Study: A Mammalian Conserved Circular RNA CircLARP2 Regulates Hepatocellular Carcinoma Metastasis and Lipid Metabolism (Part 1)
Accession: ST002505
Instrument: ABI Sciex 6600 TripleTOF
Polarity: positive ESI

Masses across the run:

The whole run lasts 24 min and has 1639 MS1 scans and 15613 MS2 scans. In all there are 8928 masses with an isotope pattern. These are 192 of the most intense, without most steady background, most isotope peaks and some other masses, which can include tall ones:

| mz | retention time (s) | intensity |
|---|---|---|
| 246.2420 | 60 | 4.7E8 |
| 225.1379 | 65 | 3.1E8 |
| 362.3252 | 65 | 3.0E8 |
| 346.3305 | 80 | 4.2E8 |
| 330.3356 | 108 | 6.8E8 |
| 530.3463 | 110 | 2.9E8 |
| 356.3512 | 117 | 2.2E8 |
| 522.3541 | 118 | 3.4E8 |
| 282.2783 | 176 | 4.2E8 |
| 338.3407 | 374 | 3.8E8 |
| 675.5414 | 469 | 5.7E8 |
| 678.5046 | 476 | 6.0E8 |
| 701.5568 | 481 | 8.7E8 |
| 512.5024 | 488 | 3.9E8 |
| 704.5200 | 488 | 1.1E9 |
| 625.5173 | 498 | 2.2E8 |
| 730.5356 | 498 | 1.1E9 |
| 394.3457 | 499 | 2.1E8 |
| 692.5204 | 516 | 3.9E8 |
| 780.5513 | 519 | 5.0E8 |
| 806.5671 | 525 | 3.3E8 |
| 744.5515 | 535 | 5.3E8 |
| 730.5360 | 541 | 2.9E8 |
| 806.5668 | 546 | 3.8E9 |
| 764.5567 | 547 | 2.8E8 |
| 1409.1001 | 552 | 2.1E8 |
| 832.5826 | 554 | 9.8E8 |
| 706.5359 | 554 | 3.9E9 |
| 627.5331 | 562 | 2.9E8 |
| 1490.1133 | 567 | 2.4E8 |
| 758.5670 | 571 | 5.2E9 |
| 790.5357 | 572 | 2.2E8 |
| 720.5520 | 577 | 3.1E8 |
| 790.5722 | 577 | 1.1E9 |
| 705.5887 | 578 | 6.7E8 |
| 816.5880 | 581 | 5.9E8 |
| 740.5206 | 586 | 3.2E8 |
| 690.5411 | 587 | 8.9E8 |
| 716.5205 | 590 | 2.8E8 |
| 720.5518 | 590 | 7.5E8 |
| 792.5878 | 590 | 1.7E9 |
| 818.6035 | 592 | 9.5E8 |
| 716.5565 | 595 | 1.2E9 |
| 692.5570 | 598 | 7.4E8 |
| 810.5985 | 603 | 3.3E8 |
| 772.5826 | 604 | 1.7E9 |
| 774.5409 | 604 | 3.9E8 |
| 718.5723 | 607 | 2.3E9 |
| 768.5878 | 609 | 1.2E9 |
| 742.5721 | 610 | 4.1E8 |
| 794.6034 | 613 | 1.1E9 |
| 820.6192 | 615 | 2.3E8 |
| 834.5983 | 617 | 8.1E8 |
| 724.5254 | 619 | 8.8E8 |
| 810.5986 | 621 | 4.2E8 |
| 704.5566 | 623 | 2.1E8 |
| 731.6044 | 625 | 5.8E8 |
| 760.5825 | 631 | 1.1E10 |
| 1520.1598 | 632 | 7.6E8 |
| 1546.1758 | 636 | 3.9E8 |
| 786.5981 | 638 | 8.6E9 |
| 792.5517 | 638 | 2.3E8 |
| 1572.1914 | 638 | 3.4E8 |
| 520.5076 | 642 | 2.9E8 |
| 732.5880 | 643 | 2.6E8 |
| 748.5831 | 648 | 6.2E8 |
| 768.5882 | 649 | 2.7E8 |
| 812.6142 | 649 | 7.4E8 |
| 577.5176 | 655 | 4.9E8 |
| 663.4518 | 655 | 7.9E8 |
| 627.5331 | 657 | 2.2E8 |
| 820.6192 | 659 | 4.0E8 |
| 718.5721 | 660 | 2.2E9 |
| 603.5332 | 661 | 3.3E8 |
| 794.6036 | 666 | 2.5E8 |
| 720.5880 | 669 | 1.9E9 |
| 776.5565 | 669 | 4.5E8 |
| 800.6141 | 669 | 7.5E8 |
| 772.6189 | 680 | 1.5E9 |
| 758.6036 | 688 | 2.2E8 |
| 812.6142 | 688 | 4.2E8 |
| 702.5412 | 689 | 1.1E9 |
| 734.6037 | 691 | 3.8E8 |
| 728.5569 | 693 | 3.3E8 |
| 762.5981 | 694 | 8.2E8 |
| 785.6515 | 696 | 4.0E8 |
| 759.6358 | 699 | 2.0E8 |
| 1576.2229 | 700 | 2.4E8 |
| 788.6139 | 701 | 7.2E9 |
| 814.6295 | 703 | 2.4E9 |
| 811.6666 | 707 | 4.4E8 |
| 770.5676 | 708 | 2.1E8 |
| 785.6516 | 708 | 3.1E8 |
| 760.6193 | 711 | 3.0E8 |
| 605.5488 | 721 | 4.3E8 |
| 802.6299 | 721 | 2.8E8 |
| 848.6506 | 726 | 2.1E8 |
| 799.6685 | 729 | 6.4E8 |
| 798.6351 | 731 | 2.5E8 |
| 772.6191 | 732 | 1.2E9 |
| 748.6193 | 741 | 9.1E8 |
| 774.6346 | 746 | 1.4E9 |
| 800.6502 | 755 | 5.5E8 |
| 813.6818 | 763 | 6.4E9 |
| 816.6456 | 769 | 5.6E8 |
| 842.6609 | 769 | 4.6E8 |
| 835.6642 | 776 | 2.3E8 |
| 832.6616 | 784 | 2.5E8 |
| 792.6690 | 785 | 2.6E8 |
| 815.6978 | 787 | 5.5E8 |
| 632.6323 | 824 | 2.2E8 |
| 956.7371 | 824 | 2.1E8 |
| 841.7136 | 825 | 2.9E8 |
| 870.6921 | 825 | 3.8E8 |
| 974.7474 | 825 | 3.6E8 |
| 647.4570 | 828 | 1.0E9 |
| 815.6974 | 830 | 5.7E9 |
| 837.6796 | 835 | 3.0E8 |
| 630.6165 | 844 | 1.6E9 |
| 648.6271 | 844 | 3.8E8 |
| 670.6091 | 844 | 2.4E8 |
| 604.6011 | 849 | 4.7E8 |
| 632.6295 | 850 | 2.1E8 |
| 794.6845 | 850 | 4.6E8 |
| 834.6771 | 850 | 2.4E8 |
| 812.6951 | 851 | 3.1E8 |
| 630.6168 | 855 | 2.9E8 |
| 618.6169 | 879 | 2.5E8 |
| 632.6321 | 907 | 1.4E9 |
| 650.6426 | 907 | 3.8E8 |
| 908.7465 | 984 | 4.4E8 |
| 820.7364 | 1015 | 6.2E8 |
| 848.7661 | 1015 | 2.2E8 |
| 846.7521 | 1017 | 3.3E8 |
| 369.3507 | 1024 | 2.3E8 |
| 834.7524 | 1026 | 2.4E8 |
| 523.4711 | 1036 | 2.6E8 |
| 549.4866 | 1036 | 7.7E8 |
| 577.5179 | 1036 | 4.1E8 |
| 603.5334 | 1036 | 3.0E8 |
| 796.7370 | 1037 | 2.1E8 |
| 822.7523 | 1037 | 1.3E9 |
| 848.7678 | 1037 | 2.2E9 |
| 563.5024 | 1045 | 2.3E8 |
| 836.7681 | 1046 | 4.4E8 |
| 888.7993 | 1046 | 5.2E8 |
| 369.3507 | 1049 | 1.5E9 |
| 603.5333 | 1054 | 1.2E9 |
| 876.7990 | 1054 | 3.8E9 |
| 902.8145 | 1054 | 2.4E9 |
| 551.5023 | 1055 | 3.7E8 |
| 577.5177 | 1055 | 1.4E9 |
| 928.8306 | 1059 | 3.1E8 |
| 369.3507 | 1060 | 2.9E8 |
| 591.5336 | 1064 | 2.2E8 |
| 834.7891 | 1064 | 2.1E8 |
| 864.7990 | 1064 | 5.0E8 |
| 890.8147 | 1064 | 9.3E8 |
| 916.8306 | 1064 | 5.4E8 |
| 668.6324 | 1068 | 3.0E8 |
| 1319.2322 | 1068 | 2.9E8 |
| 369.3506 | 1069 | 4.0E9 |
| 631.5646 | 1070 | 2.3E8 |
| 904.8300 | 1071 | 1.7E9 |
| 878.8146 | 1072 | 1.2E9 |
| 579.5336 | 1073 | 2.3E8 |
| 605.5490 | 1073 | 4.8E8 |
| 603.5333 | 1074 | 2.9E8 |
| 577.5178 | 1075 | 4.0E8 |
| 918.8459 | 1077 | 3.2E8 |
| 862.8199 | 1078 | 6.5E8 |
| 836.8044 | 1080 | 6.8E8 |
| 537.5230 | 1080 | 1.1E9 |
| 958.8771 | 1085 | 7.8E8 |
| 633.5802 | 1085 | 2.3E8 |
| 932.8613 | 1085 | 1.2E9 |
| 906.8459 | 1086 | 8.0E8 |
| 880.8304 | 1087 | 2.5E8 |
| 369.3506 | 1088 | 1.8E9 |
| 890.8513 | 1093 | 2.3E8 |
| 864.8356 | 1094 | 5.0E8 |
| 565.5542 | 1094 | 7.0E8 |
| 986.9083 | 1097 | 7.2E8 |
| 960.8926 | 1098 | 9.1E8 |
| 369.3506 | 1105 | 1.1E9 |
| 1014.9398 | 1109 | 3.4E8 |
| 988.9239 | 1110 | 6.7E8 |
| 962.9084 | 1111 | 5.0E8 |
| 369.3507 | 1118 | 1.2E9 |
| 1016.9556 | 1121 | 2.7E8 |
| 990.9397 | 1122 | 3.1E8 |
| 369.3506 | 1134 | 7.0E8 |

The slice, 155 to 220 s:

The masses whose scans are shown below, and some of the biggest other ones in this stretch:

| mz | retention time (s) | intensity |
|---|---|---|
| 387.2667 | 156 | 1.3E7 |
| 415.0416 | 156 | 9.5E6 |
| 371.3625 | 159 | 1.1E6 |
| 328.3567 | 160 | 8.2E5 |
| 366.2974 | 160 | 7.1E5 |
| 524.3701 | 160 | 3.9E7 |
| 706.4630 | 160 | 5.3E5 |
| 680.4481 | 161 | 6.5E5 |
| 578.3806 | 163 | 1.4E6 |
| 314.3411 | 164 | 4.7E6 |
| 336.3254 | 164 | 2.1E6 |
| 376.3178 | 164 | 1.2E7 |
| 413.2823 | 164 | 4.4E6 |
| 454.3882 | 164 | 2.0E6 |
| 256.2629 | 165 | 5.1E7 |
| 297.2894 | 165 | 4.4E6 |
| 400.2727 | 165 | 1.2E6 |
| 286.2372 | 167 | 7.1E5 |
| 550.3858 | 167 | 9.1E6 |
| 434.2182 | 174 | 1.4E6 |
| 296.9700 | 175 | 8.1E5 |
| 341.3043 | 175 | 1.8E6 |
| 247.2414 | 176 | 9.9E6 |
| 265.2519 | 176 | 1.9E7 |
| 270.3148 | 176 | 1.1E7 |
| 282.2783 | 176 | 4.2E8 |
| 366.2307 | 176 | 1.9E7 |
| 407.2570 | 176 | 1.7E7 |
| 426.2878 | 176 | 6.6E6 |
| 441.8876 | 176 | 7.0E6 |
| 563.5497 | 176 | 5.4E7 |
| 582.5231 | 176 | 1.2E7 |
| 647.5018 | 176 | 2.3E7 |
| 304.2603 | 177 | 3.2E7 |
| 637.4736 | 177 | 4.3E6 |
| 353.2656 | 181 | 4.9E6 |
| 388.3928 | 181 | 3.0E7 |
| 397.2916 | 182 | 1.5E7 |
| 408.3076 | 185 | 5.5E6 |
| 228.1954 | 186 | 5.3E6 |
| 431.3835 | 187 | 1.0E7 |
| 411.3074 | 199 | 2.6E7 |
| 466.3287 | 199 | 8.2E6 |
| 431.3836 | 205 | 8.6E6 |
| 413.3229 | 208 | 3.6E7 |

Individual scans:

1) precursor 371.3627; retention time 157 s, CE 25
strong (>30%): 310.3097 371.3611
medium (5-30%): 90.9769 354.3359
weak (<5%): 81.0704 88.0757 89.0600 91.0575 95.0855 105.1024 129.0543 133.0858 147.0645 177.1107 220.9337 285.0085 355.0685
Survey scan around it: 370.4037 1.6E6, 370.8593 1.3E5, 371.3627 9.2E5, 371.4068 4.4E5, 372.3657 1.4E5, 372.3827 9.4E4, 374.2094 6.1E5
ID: Candidate ion formulas, none certain: C22H47N2O2+, score 0.92. If right, neutral C22H46N2O2, [M+H]+. Assuming C22H47N2O2+: fragments: 354.3359 C22H44NO2+, 310.3097 C20H40NO+.

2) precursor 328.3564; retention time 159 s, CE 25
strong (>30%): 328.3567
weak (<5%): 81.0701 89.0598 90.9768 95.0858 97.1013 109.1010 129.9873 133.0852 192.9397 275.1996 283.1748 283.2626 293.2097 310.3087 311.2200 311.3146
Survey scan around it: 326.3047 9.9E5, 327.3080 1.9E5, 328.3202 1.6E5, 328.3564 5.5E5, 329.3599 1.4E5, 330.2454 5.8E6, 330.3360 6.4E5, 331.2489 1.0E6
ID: Low-mass fragments fit 109.1010 C8H13+, 97.1013 C7H13+, 95.0858 C7H11+, 89.0598 C4H9O2+, 81.0701 C6H9+. Commonly read as 89.0598 (polyethylene glycol unit), though other structures fit.

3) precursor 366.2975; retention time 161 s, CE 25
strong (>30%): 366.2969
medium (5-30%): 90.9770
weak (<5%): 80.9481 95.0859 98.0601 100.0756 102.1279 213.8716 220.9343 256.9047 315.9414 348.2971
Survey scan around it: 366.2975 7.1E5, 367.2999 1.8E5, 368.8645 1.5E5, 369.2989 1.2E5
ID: Low-mass fragments fit 102.1279 C6H16N+, 100.0756 C5H10NO+, 98.0601 C5H8NO+, 95.0859 C7H11+.

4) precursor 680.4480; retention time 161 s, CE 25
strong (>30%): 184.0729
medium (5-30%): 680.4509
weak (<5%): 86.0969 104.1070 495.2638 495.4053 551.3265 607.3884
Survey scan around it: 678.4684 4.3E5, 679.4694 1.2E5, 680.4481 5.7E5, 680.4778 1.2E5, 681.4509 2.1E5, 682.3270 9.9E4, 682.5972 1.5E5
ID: Tentative composition C34H67NO10P+. Class: Glycerophospholipids.
Peak formulas, by exact mass:
- 184.0729: C5H15NO4P+
- 680.4509: C34H67NO10P+ precursor

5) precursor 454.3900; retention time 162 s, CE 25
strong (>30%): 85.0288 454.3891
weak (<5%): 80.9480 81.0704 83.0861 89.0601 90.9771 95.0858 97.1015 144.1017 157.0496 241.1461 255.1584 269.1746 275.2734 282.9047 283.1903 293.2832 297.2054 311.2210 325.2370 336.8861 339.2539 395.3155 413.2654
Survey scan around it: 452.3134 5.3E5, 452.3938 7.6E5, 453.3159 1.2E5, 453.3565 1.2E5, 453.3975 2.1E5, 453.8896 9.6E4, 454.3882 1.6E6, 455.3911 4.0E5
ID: Ion C27H52NO4+, likely [M]+ of C27H52NO4; structure open. Class: Fatty Acyls.
Peak formulas, by exact mass:
- 85.0288: C4H5O2+
- 293.2832: C20H37O+
- 395.3155: C24H43O4+ loss of C3H9N
- 454.3891: C27H52NO4+ precursor

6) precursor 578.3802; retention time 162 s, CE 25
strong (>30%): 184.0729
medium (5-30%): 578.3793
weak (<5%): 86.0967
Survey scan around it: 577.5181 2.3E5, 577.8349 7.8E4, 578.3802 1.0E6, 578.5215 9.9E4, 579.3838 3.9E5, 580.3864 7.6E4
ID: Ion C29H57NO8P+, likely [M+H]+ of C29H56NO8P; structure open. Class: Glycerophospholipids.
Peak formulas, by exact mass:
- 184.0729: C5H15NO4P+
- 578.3793: C29H57NO8P+ precursor

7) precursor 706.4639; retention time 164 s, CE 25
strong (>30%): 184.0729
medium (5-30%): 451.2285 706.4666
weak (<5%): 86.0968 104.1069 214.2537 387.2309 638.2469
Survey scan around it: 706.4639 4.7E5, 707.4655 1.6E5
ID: Composition C36H69NO10P+; not identified further. Class: Glycerophospholipids.
Peak formulas, by exact mass:
- 184.0729: C5H15NO4P+
- 706.4666: C36H69NO10P+ precursor

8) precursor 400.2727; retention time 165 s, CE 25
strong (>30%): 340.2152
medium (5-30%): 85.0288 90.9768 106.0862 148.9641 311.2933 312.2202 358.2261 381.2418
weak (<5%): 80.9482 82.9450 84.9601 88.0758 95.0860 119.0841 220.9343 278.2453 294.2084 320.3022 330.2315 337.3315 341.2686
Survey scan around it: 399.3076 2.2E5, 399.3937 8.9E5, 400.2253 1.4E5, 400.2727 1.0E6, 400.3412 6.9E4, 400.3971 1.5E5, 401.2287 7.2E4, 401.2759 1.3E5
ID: Losses from the precursor: C3H6 to 358.2261. Low-mass fragments fit 106.0862 C4H12NO2+, 85.0288 C4H5O2+.

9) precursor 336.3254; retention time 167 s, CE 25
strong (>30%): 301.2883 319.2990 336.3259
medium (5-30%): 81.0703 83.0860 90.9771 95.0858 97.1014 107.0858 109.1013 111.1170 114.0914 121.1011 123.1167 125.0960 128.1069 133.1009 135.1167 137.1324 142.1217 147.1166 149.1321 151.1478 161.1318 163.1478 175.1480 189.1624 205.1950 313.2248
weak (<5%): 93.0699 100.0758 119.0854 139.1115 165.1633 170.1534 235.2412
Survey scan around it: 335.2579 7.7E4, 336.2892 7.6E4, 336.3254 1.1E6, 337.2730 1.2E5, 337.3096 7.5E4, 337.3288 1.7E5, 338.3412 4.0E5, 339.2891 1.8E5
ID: Composition C22H42NO+; not identified further.
Peak formulas, by exact mass:
- 81.0703: C6H9+
- 83.0860: C6H11+
- 93.0699: C7H9+
- 95.0858: C7H11+
- 97.1014: C7H13+
- 100.0758: C5H10NO+
- 107.0858: C8H11+
- 109.1013: C8H13+
- 111.1170: C8H15+
- 114.0914: C6H12NO+
- 119.0854: C9H11+
- 121.1011: C9H13+
- 123.1167: C9H15+
- 125.0960: C8H13O+
- 128.1069: C7H14NO+
- 133.1009: C10H13+
- 135.1167: C10H15+
- 137.1324: C10H17+
- 139.1115: C9H15O+
- 147.1166: C11H15+
- 149.1321: C11H17+
- 151.1478: C11H19+
- 161.1318: C12H17+
- 163.1478: C12H19+
- 165.1633: C12H21+
- 170.1534: C10H20NO+
- 175.1480: C13H19+
- 205.1950: C15H25+
- 235.2412: C17H31+
- 301.2883: C22H37+ loss of H2O + NH3
- 319.2990: C22H39O+ loss of NH3
- 336.3259: C22H42NO+ precursor

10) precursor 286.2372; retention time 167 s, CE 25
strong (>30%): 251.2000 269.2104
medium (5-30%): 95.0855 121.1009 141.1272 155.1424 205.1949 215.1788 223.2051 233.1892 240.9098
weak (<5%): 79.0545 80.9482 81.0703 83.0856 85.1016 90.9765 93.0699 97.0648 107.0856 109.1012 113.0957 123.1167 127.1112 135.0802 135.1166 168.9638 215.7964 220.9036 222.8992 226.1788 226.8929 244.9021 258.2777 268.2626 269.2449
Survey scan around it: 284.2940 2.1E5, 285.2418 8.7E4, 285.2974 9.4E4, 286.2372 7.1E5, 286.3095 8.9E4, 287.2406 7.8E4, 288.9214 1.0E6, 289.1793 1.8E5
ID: Ion C16H32NO3+, likely [M+NH4]+ of C16H28O3; structure open.
Peak formulas, by exact mass:
- 81.0703: C6H9+
- 95.0855: C7H11+
- 121.1009: C9H13+
- 141.1272: C9H17O+
- 155.1424: C10H19O+
- 205.1949: C15H25+
- 215.1788: C16H23+
- 223.2051: C15H27O+ loss of CH5NO2
- 233.1892: C16H25O+ loss of 2 H2O + NH3
- 251.2000: C16H27O2+ loss of H2O + NH3
- 269.2104: C16H29O3+ loss of NH3

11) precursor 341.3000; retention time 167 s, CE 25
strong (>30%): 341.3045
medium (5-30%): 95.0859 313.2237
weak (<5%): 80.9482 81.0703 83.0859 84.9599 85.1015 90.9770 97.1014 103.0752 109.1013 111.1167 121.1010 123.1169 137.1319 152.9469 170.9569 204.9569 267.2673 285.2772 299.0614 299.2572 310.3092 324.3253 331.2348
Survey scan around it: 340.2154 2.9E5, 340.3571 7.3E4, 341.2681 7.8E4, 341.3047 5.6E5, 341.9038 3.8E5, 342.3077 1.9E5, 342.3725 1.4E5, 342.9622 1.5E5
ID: Low-mass fragments fit 123.1169 C9H15+, 121.1010 C9H13+, 111.1167 C8H15+, 109.1013 C8H13+, 103.0752 C5H11O2+, 97.1014 C7H13+, 95.0859 C7H11+, 85.1015 C6H13+, 83.0859 C6H11+, 81.0703 C6H9+.

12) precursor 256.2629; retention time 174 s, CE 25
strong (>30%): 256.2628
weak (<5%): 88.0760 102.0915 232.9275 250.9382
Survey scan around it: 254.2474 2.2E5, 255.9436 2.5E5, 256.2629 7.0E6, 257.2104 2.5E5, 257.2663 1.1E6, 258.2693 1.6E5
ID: Composition C16H34NO+; not identified further.
Peak formulas, by exact mass:
- 88.0760: C4H10NO+
- 102.0915: C5H12NO+
- 256.2628: C16H34NO+ precursor
Structure candidates for C16H33NO [M+H]+, most likely first:
- Palmitamide, CCCCCCCCCCCCCCCC(N)=O (0.17)
- N-(12-methyltridecyl)acetamide, CC(=O)NCCCCCCCCCCCC(C)C (0.04)
- 4-Dodecylmorpholine, CCCCCCCCCCCCN1CCOCC1 (0.04)
- other (0.75)

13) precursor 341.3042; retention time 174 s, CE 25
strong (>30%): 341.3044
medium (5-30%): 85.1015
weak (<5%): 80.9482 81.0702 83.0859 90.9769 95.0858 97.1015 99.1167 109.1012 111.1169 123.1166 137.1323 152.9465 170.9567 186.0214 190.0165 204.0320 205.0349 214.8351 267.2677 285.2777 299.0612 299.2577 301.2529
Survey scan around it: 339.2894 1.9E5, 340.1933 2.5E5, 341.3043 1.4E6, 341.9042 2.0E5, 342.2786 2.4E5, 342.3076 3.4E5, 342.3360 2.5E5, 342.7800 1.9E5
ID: Likely the lipid MG 18:0 (C21H42O4, [M+H-H2O]+).
Peak formulas, by exact mass:
- 81.0702: C6H9+
- 83.0859: C6H11+
- 85.1015: C6H13+
- 95.0858: C7H11+
- 97.1015: C7H13+
- 99.1167: C7H15+
- 109.1012: C8H13+
- 111.1169: C8H15+
- 123.1166: C9H15+
- 137.1323: C10H17+
- 267.2677: C18H35O+ loss of C3H6O2
- 299.2577: C18H35O3+ loss of C3H6
- 341.3044: C21H41O3+ precursor

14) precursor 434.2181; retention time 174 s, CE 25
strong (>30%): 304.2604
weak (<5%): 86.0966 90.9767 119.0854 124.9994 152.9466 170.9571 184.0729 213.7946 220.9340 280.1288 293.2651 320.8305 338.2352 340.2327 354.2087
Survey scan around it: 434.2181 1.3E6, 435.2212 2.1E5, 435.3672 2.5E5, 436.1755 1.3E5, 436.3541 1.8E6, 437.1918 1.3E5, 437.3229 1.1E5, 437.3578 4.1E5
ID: Candidate ion formulas, none certain: C18H39NNaO5P2+, score 0.09.

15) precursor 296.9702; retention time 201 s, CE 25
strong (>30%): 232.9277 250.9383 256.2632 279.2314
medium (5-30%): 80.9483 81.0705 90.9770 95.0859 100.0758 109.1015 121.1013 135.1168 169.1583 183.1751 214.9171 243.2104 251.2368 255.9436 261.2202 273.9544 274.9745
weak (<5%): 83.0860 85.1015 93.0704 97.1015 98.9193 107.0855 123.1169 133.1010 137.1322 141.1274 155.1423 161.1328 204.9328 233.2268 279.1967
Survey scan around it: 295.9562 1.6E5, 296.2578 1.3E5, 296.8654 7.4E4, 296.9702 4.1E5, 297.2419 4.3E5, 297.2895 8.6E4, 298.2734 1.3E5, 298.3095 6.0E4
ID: Low-mass fragments fit 95.0859 C7H11+. The spectrum may be mixed.

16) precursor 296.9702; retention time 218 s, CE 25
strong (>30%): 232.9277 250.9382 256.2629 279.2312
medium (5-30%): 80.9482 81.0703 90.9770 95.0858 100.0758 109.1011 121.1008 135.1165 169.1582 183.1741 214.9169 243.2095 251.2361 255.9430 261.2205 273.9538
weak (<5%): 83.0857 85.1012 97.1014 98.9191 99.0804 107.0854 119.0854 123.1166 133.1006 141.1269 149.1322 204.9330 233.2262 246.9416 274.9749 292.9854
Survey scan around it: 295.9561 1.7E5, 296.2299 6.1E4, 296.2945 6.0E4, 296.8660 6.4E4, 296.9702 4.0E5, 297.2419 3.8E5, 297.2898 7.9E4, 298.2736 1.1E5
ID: Low-mass fragments fit 95.0858 C7H11+, 81.0703 C6H9+. The spectrum may be mixed.

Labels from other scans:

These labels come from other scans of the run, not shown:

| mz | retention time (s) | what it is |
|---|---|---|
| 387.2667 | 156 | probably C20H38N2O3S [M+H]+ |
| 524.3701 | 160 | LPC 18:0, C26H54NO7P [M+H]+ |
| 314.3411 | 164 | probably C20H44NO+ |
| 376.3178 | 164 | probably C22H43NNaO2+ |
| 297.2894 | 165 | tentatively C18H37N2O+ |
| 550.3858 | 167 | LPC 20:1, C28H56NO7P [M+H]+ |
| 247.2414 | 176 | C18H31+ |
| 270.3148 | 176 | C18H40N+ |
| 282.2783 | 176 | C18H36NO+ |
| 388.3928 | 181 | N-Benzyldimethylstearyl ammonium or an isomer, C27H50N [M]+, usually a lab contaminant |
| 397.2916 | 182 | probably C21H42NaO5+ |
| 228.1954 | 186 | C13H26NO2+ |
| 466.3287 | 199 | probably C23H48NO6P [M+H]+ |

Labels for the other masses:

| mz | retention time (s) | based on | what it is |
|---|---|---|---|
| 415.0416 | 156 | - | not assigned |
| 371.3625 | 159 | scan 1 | not assigned |
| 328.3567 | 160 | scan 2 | not assigned |
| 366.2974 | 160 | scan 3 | not assigned |
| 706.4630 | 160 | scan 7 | C36H69NO10P+ |
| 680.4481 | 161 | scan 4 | tentatively C34H67NO10P+ |
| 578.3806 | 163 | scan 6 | probably C29H56NO8P [M+H]+ |
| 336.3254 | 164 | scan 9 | C22H42NO+ |
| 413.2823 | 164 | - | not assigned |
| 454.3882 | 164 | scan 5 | probably C27H52NO4 [M]+ |
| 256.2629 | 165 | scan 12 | C16H34NO+ |
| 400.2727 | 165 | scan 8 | not assigned |
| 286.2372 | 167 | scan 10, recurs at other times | probably C16H28O3 [M+NH4]+ (perhaps background, or a peak's tail) |
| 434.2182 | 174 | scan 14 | not assigned |
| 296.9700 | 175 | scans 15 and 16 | not assigned |
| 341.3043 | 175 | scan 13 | likely MG 18:0, C21H42O4 [M+H-H2O]+ |
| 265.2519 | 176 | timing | probably [M+H-NH3]+ of the molecule that gives 282.2783 (C18H35NO) |
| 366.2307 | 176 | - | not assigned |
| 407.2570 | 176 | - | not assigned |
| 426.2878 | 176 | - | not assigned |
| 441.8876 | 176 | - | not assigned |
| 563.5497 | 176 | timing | probably [2M+H]+ of the molecule that gives 282.2783 (C18H35NO) |
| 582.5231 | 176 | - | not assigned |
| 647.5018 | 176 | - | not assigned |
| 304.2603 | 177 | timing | probably [M+Na]+ of the molecule that gives 282.2783 (C18H35NO) |
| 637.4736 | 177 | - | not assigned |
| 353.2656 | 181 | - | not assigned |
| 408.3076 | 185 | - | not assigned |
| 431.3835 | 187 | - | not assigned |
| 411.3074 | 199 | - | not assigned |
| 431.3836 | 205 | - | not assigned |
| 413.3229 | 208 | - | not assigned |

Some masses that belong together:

- At 176 s, 4 masses probably come from one molecule, C18H35NO: 282.2783 [M+H]+, 304.2603 [M+Na]+, 563.5497 [2M+H]+ and 265.2519 [M+H-NH3]+.